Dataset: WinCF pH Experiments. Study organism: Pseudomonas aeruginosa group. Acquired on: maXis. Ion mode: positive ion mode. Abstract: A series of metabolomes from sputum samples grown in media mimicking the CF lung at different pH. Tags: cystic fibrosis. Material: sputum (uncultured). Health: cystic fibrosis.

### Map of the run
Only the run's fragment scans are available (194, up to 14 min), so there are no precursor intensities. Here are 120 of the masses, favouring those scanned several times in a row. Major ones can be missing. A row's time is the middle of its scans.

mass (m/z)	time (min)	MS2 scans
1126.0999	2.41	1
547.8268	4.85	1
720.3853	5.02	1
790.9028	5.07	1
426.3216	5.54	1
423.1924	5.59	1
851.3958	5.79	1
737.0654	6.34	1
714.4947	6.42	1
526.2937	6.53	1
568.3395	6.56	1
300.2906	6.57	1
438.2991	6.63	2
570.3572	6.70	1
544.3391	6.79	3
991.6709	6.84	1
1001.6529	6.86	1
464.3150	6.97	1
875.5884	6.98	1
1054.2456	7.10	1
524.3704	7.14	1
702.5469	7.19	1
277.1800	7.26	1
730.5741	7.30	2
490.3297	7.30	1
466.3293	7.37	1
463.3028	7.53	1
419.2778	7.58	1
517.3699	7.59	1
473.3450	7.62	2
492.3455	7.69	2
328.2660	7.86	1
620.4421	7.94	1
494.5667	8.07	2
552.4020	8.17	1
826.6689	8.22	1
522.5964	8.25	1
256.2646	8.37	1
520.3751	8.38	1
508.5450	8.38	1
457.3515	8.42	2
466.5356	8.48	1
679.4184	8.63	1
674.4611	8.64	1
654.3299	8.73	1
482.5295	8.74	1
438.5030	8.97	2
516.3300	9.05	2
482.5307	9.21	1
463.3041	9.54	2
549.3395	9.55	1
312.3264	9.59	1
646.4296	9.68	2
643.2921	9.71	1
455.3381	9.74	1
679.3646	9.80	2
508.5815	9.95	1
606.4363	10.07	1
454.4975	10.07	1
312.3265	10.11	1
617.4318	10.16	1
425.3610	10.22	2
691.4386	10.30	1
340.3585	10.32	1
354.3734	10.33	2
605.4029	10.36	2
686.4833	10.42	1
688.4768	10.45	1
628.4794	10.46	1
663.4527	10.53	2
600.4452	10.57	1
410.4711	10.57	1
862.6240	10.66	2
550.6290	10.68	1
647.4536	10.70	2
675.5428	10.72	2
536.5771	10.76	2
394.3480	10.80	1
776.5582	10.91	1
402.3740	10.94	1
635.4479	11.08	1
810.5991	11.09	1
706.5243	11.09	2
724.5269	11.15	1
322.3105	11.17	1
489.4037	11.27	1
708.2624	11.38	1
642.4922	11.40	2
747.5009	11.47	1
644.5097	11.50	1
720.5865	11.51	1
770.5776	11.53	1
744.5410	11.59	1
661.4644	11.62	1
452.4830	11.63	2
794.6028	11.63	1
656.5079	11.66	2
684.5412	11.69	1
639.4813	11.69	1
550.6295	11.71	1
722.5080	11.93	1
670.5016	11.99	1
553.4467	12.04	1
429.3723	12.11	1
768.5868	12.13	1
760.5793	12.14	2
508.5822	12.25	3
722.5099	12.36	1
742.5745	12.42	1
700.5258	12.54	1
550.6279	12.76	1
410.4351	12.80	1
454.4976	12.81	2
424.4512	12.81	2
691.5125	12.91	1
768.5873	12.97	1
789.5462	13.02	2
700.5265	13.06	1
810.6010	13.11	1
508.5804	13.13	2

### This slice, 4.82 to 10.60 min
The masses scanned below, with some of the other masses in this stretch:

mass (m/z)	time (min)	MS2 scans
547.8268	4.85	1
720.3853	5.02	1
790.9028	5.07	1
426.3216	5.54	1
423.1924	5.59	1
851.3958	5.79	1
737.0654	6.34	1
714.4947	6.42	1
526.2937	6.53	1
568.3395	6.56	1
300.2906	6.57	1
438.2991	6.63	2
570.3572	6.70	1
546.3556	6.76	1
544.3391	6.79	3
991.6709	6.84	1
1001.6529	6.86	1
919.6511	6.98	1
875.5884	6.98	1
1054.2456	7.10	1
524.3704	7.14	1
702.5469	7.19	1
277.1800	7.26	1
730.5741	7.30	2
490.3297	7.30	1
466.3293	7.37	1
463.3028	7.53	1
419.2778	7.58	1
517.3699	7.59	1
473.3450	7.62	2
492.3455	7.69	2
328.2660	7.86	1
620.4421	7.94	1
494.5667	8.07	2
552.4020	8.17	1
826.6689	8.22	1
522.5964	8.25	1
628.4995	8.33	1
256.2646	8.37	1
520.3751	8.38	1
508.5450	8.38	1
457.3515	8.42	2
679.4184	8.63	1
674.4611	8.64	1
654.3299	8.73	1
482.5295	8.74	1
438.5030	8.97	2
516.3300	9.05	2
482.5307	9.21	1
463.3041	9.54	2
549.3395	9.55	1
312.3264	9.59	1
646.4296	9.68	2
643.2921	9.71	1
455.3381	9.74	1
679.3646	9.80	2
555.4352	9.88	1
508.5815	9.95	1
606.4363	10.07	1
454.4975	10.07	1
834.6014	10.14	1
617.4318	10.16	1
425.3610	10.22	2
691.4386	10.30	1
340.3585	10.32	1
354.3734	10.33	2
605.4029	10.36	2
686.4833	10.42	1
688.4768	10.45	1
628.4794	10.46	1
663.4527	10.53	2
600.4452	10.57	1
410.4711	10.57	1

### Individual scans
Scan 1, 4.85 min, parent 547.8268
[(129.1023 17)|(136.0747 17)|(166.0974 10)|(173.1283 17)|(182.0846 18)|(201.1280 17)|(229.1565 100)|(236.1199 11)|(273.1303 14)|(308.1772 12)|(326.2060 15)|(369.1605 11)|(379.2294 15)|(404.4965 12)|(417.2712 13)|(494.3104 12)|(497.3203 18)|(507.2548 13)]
Unknown.

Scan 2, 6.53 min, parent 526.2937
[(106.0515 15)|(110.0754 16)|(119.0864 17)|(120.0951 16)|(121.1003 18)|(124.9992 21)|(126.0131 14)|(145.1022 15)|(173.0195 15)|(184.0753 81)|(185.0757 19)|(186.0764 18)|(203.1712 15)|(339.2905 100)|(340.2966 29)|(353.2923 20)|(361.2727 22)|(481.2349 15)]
Precursor loses C2H7N to 481.2349. Low-mass fragments fit 121.1003 C9H13+, 119.0864 C9H11+.

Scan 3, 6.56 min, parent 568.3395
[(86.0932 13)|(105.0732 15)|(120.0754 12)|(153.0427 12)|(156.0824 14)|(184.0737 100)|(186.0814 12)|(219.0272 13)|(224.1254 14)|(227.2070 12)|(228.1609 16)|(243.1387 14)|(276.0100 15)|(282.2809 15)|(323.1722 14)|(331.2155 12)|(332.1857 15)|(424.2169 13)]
Tentative composition C30H51NO7P+. This scan alone may not settle the call.

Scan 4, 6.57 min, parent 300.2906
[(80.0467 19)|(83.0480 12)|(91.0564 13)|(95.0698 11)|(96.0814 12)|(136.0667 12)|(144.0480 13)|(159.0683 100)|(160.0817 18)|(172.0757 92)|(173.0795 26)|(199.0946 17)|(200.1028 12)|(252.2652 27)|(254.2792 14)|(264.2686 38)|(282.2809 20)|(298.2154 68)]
Tentative composition C18H38NO2+. Some main peaks are unassigned, so the spectrum may be mixed.

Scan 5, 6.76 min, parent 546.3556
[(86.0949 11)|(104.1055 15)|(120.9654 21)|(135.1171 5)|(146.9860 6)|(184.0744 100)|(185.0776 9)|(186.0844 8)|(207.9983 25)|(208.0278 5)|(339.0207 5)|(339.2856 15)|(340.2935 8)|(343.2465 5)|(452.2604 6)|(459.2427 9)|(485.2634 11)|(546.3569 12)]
Likely the lipid LPC 20:3 (C28H52NO7P, [M+H]+). This scan alone may not settle the call. Estimated probability 0.72.
Assigned peaks:
m/z 135.1171 C10H15+
m/z 546.3569 C28H53NO7P+ precursor

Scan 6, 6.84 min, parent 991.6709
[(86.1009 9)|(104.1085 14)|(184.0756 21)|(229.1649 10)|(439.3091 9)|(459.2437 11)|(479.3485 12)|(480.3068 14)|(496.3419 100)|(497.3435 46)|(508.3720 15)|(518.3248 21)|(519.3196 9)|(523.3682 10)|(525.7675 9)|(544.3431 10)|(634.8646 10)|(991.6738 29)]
Tentative composition C48H101N2O14P2+. Another ion of the same compound would help confirm this. Estimated probability 0.80.
Assigned peaks:
m/z 480.3068 C23H47NO7P+
m/z 991.6738 C48H101N2O14P2+ precursor

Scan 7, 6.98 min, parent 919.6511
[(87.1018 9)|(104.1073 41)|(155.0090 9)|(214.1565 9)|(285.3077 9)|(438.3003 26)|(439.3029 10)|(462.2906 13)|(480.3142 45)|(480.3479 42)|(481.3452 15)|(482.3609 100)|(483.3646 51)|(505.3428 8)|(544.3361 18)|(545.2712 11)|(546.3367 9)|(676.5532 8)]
Tentatively the lipid PC 44:8;O (C52H88NO9P, [M+NH4]+). Estimated probability 0.57.
Assigned peaks:
m/z 104.1073 C5H14NO+
m/z 155.0090 C5H3N2O4+
m/z 480.3479 C31H46NO3+
m/z 544.3361 C28H51NO7P+
m/z 546.3367 C31H49NO5P+

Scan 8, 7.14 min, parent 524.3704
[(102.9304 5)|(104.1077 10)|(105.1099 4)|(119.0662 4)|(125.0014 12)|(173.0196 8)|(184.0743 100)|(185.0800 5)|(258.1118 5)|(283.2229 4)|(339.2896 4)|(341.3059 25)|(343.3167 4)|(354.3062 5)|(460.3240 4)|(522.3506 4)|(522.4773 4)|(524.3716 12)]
Lipid: LPC 18:0 (C26H54NO7P, [M+H]+).
Assigned peaks:
m/z 104.1077 C5H14NO+
m/z 173.0196 C3H10O6P+
m/z 339.2896 C21H39O3+
m/z 341.3059 C21H41O3+
m/z 524.3716 C26H55NO7P+ precursor

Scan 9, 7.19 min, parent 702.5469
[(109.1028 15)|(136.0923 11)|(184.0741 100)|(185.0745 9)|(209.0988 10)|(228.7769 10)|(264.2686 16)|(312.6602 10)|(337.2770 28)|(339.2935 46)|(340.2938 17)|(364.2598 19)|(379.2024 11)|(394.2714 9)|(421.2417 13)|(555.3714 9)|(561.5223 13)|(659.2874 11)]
Tentative composition C39H77NO7P+. This scan alone may not settle the call. Estimated probability 0.72.
Assigned peaks:
m/z 264.2686 C18H34N+
m/z 337.2770 C24H35N+•
m/z 339.2935 C24H37N+•
m/z 364.2598 C18H39NO4P+
m/z 379.2024 C21H32O4P+
m/z 394.2714 C19H41NO5P+
m/z 561.5223 C37H69O3+

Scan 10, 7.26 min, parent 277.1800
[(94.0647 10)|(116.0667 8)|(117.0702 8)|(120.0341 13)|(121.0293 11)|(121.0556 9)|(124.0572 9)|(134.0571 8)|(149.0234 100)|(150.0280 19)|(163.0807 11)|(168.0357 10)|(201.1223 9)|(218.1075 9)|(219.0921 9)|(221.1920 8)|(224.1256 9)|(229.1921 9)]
Ion C17H25O3+, likely [M+H]+ of C17H24O3; structure open. Estimated probability 0.87.
Assigned peaks:
m/z 117.0702 C9H9+
m/z 121.0293 C7H5O2+
m/z 149.0234 C8H5O3+

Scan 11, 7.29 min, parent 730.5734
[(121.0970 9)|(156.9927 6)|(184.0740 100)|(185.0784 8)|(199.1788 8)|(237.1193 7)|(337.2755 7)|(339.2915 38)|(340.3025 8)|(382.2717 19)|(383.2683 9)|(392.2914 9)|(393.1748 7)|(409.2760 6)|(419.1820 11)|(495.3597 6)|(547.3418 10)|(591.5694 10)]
Tentative composition C41H81NO7P+. Estimated probability 0.81.
Assigned peaks:
m/z 339.2915 C24H37N+•
m/z 383.2683 C22H40O3P+
m/z 392.2914 C20H43NO4P+
m/z 591.5694 C39H75O3+

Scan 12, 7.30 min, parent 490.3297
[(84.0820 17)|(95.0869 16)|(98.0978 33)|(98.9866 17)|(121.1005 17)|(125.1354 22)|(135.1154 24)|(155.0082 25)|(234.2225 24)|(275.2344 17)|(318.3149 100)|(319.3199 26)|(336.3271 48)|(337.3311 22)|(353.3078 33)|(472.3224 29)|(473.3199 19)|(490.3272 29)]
Low-mass fragments fit 121.1005 C9H13+.

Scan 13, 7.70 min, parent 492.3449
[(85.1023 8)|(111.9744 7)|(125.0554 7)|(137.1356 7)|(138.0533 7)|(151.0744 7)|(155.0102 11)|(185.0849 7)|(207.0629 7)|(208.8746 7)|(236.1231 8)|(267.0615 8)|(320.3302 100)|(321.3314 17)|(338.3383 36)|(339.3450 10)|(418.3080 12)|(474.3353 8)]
Tentatively the lipid LPE O-20:2 (C25H50NO6P, [M+H]+). This scan alone may not settle the call. Estimated probability 0.53.
Assigned peaks:
m/z 151.0744 C9H11O2+
m/z 155.0102 C3H8O5P+
m/z 320.3302 C22H42N+
m/z 418.3080 C22H45NO4P+ (C3H6O2 lost)
m/z 474.3353 C25H49NO5P+ (H2O lost)

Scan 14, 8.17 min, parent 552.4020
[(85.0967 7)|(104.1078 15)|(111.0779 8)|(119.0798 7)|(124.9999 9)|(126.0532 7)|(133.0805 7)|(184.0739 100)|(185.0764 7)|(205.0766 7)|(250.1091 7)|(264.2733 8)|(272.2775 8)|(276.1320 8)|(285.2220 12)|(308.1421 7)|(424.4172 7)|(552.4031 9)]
Fragments are those of a lysophosphatidylcholine. Mass fits LPC 20:0, C28H58NO7P, as [M+H]+.
Assigned peaks:
m/z 104.1078 C5H14NO+
m/z 124.9999 C2H6O4P+
m/z 285.2220 C20H29O+
m/z 424.4172 C27H54NO2+
m/z 552.4031 C28H59NO7P+ precursor

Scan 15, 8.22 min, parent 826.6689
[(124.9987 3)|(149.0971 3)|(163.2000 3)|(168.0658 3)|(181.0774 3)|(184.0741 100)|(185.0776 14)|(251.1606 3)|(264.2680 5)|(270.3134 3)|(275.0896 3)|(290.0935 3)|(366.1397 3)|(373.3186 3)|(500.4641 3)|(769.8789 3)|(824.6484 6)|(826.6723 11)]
[M+H]+ of PC O-40:3, C48H92NO7P (rule-based lipid annotation). Only the total of carbons and double bonds is known.
Assigned peaks:
m/z 264.2680 C18H34N+
m/z 826.6723 C48H93NO7P+ precursor

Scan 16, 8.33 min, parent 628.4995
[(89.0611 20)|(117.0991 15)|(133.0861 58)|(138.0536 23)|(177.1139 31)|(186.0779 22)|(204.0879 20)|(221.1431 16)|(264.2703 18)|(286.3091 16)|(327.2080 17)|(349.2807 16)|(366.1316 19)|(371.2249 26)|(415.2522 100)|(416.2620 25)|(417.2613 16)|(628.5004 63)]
Tentative composition C32H70NO10+. This scan alone may not settle the call.

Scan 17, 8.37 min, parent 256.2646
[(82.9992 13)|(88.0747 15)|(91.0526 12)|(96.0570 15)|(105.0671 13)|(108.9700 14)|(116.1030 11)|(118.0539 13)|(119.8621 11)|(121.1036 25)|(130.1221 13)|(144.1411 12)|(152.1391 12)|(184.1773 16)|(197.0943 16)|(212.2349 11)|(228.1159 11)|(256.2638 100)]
Tentative composition C16H34NO+. This scan alone may not settle the call. Some main peaks are unassigned, so the spectrum may be mixed.

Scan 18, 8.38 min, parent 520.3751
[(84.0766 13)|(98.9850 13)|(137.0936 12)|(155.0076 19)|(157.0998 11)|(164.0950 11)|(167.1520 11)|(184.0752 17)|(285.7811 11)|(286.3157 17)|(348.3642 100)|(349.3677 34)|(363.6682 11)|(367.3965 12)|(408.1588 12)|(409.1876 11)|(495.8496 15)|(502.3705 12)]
Tentative composition C27H55NO6P+. This scan alone may not settle the call.

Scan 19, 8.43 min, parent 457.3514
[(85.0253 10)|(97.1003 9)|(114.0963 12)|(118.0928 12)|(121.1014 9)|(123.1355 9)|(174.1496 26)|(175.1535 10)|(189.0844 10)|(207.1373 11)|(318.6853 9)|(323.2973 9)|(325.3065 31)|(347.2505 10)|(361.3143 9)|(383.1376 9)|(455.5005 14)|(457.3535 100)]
Low-mass fragments fit 174.1496 C9H20NO2+, 121.1014 C9H13+, 97.1003 C7H13+.

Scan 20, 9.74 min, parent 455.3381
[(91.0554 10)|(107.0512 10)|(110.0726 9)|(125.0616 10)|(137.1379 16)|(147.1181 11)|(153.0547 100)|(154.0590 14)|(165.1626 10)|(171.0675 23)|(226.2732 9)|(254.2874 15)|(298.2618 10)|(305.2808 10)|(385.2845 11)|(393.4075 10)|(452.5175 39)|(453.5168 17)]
No confident match or formula.

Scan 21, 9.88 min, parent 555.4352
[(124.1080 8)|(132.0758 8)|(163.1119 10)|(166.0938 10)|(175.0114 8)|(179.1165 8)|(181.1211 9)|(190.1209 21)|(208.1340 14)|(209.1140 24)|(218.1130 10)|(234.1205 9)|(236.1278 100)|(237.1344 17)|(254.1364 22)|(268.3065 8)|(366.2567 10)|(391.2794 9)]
Low-mass fragments fit 163.1119 C11H15O+.

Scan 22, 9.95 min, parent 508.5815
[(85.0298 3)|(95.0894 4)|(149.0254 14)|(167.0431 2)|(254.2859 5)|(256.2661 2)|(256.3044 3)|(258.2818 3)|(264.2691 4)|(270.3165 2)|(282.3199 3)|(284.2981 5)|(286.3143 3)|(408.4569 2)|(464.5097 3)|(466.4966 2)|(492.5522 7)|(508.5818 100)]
Tentative composition C35H74N+.

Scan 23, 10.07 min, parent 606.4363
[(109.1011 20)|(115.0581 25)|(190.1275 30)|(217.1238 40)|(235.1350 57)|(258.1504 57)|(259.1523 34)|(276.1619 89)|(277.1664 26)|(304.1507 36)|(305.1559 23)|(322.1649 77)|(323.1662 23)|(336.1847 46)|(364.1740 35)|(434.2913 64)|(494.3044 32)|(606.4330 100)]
Low-mass fragments fit 109.1011 C8H13+.

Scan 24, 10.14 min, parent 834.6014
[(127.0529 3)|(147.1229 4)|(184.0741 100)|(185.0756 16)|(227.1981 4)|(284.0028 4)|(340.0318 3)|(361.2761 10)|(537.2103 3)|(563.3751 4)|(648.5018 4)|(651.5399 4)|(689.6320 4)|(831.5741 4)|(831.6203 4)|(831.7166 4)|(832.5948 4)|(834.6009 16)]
PC 40:6, C48H84NO8P, [M+H]+; phosphatidylcholine by its class-specific fragments.
Assigned peaks:
m/z 361.2761 C26H35N+•

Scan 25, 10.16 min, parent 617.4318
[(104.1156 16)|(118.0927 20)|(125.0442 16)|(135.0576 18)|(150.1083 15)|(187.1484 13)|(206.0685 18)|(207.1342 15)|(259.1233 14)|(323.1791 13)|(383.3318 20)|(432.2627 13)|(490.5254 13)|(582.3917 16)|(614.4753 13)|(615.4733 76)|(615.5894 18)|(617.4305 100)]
Precursor loses H2O + NH3 to 582.3917.

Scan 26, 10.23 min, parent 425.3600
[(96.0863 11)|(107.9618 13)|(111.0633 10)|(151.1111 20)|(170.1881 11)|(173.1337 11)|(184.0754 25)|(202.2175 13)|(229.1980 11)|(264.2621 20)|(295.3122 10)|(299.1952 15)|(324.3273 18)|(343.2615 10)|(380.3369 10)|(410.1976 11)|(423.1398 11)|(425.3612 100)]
Precursor loses CH3NO to 380.3369.

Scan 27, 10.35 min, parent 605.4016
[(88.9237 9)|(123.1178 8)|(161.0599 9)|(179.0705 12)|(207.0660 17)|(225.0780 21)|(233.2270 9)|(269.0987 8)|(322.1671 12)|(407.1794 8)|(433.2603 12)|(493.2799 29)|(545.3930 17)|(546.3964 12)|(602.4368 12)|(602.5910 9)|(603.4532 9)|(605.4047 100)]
Tentative composition C33H58NaO8+. Another ion of the same compound would help confirm this.

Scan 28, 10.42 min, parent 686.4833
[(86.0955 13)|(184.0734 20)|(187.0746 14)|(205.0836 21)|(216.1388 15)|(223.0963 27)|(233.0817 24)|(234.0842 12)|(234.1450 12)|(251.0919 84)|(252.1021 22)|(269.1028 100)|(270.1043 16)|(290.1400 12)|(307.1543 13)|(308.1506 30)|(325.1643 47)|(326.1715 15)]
Low-mass fragments fit 86.0955 C5H12N+.

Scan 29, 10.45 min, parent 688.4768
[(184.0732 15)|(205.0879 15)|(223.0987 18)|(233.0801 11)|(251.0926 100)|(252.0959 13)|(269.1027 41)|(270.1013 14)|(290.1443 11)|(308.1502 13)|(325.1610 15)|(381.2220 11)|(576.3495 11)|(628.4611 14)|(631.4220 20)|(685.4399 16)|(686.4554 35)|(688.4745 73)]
No confident match or formula.

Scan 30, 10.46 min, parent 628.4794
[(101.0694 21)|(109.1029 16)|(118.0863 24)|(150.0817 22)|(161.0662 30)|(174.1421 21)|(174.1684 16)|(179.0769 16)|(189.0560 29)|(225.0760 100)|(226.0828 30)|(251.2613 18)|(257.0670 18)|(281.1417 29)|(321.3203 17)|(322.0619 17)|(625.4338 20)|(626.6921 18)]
Low-mass fragments fit 118.0863 C5H12NO2+.

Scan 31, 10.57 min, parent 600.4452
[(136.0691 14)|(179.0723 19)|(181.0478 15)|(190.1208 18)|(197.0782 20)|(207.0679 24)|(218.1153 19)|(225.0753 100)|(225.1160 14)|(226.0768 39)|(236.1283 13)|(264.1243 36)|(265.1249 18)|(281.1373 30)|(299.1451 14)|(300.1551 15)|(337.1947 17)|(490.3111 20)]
Tentative composition C33H62NO8+. This scan alone may not settle the call. Estimated probability 0.57.
Assigned peaks:
m/z 179.0723 C13H9N+•
m/z 207.0679 C14H9NO+•
m/z 225.0753 C11H13O5+
m/z 225.1160 C15H15NO+•
m/z 236.1283 C13H18NO3+
m/z 264.1243 C14H18NO4+
m/z 281.1373 C15H21O5+
m/z 300.1551 C15H24O6+•

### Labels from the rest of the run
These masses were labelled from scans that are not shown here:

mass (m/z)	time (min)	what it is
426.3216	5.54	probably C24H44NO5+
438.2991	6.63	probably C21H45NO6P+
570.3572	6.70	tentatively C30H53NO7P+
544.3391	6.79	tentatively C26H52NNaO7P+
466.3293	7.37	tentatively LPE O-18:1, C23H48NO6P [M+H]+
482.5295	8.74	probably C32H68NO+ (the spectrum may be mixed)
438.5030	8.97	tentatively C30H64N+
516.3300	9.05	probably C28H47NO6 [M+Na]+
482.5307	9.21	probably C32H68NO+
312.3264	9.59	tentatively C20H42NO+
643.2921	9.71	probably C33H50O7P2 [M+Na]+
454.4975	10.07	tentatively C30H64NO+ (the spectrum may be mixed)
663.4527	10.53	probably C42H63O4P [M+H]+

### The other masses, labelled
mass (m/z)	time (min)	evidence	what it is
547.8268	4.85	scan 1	unassigned
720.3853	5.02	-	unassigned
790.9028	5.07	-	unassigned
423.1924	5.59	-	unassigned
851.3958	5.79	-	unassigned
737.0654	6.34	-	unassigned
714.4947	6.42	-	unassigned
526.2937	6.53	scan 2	unassigned
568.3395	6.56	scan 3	tentatively C30H51NO7P+
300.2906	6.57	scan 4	tentatively C18H38NO2+ (the spectrum may be mixed)
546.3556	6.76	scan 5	likely LPC 20:3, C28H52NO7P [M+H]+
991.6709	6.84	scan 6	tentatively C48H101N2O14P2+
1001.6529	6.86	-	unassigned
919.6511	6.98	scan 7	tentatively PC 44:8;O, C52H88NO9P [M+NH4]+
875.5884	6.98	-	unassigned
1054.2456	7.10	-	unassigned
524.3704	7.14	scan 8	LPC 18:0, C26H54NO7P [M+H]+
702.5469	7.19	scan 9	tentatively C39H77NO7P+
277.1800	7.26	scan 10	probably C17H24O3 [M+H]+
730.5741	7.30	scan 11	tentatively C41H81NO7P+
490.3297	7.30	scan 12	unassigned
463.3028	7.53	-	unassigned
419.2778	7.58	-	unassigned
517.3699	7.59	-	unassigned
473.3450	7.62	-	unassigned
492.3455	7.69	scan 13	tentatively LPE O-20:2, C25H50NO6P [M+H]+
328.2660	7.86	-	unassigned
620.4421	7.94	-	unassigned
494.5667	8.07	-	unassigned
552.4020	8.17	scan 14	LPC 20:0, C28H58NO7P [M+H]+
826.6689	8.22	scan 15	PC O-40:3, C48H92NO7P [M+H]+
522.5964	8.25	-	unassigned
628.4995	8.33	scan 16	tentatively C32H70NO10+
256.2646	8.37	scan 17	tentatively C16H34NO+ (the spectrum may be mixed)
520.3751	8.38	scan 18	tentatively C27H55NO6P+
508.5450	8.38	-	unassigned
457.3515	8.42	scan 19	unassigned
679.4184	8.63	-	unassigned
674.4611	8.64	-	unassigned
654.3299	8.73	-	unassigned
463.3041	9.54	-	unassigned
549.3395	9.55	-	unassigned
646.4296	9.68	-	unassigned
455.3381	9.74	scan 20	unassigned
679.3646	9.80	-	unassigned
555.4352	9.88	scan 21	unassigned
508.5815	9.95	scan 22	tentatively C35H74N+
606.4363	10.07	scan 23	unassigned
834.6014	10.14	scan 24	PC 40:6, C48H84NO8P [M+H]+
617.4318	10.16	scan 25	unassigned
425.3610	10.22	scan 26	unassigned
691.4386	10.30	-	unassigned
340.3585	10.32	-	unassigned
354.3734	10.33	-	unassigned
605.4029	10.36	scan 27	tentatively C33H58NaO8+
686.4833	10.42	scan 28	unassigned
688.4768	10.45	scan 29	unassigned
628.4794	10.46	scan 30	unassigned
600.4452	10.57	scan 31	tentatively C33H62NO8+
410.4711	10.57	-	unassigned